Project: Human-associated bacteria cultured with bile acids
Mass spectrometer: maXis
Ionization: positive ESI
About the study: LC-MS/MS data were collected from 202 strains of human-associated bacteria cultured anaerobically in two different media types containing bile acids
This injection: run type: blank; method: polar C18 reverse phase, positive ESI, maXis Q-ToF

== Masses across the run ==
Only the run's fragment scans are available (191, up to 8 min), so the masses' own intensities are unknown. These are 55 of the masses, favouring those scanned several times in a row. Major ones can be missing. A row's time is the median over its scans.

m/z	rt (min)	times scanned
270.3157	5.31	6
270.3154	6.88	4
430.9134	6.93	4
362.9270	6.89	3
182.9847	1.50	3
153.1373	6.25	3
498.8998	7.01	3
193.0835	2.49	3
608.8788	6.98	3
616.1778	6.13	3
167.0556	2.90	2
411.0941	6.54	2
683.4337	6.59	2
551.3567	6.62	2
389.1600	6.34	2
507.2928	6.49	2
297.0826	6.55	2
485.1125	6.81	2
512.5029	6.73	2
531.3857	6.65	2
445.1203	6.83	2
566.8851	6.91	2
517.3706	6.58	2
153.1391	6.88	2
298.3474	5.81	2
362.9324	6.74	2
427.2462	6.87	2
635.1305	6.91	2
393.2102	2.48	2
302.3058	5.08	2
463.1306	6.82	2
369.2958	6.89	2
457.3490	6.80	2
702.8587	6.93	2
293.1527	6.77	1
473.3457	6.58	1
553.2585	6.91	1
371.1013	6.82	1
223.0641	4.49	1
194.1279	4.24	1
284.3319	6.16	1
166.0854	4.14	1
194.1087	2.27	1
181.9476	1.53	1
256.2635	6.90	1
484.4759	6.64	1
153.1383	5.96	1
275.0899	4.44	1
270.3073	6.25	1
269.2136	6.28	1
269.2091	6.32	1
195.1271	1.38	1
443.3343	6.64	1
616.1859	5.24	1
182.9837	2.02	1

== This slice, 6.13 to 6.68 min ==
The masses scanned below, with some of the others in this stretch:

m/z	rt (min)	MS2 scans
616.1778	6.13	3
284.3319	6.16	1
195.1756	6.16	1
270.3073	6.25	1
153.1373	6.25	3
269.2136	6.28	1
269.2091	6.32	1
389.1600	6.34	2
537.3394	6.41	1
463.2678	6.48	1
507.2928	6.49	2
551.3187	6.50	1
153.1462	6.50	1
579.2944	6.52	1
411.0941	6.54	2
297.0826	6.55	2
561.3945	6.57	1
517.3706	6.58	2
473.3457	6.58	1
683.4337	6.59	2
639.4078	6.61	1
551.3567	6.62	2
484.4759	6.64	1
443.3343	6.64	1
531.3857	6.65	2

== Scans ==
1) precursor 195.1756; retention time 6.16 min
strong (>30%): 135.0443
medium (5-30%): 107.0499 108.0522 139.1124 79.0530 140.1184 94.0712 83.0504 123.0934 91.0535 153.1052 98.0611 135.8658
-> Ion formula probably C13H23O+. This scan alone may not settle the call. Some main peaks are unassigned, so the spectrum may be mixed.

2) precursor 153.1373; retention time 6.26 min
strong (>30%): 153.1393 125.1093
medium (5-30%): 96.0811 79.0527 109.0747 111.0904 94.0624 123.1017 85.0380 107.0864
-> Neutral losses: C3H6 to 111.0904. Fragments with one fitting formula: 96.0811 C6H10N+.

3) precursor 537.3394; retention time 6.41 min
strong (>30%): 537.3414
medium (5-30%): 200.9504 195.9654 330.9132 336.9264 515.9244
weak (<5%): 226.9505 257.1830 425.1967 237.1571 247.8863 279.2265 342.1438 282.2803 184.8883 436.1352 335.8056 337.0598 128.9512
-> Ion formula probably C28H50NaO8+. This scan alone may not settle the call.

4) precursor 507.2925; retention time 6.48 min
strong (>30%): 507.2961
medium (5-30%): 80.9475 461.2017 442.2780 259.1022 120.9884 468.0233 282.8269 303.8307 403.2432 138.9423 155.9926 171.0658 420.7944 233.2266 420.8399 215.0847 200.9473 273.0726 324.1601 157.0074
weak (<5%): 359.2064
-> Ion formula probably C26H44NaO8+. This scan alone may not settle the call.

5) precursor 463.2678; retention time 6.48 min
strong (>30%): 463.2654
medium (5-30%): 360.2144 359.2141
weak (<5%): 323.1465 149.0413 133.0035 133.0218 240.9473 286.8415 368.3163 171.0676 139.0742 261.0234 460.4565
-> Ion formula probably C24H40NaO7+. This scan alone may not settle the call.

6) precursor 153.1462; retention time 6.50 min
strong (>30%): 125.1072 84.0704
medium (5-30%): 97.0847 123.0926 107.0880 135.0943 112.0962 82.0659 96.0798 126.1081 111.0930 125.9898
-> Neutral losses: C4H8 to 97.0847.

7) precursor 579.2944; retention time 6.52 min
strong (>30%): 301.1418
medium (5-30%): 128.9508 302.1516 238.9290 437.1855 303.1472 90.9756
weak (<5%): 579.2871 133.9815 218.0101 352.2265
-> Ion formula probably C32H44NaO8+. This scan alone may not settle the call.
Peak formulas, by exact mass: 302.1516 C18H22O4+• | 579.2871 precursor

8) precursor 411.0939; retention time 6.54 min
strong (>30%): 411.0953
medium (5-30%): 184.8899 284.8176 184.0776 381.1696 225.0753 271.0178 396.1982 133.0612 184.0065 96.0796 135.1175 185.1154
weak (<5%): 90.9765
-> Ion formula probably C20H15F3N2NaO3+. This ion alone may not settle the call.

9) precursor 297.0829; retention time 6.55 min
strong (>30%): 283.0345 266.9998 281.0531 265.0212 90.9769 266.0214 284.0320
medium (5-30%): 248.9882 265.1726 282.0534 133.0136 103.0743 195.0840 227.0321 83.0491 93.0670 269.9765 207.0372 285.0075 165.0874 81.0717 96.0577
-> Likely siloxane background ion. This scan alone may not settle the call.

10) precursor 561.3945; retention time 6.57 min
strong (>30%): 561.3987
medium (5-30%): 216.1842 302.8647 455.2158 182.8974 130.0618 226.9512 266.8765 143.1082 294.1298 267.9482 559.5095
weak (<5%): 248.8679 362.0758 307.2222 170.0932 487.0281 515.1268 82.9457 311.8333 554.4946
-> Ion formula probably C28H58NaO9+. This scan alone may not settle the call.

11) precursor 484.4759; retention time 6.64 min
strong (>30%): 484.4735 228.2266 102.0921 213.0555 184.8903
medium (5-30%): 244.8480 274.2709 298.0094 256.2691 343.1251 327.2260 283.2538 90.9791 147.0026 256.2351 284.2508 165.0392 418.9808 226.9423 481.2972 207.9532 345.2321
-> Ion formula probably C30H62NO3+. This scan alone may not settle the call. Some main peaks are unassigned, so the spectrum may be mixed.

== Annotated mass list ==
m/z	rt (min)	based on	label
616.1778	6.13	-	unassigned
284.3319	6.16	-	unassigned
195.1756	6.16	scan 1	tentatively C13H23O+ (the spectrum may be mixed)
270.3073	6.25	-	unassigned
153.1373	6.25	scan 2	unassigned
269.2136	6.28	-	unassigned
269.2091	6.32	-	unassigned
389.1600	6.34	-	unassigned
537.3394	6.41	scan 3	tentatively C28H50NaO8+
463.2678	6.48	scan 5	tentatively C24H40NaO7+
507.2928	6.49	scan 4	tentatively C26H44NaO8+
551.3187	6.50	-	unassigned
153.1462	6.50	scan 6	unassigned
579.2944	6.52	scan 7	tentatively C32H44NaO8+
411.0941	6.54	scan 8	tentatively C20H15F3N2NaO3+
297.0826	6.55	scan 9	probably a siloxane background ion
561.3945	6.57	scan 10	tentatively C28H58NaO9+
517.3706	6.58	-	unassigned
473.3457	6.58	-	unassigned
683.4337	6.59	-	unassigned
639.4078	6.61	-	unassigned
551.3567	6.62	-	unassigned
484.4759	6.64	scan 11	tentatively C30H62NO3+ (the spectrum may be mixed)
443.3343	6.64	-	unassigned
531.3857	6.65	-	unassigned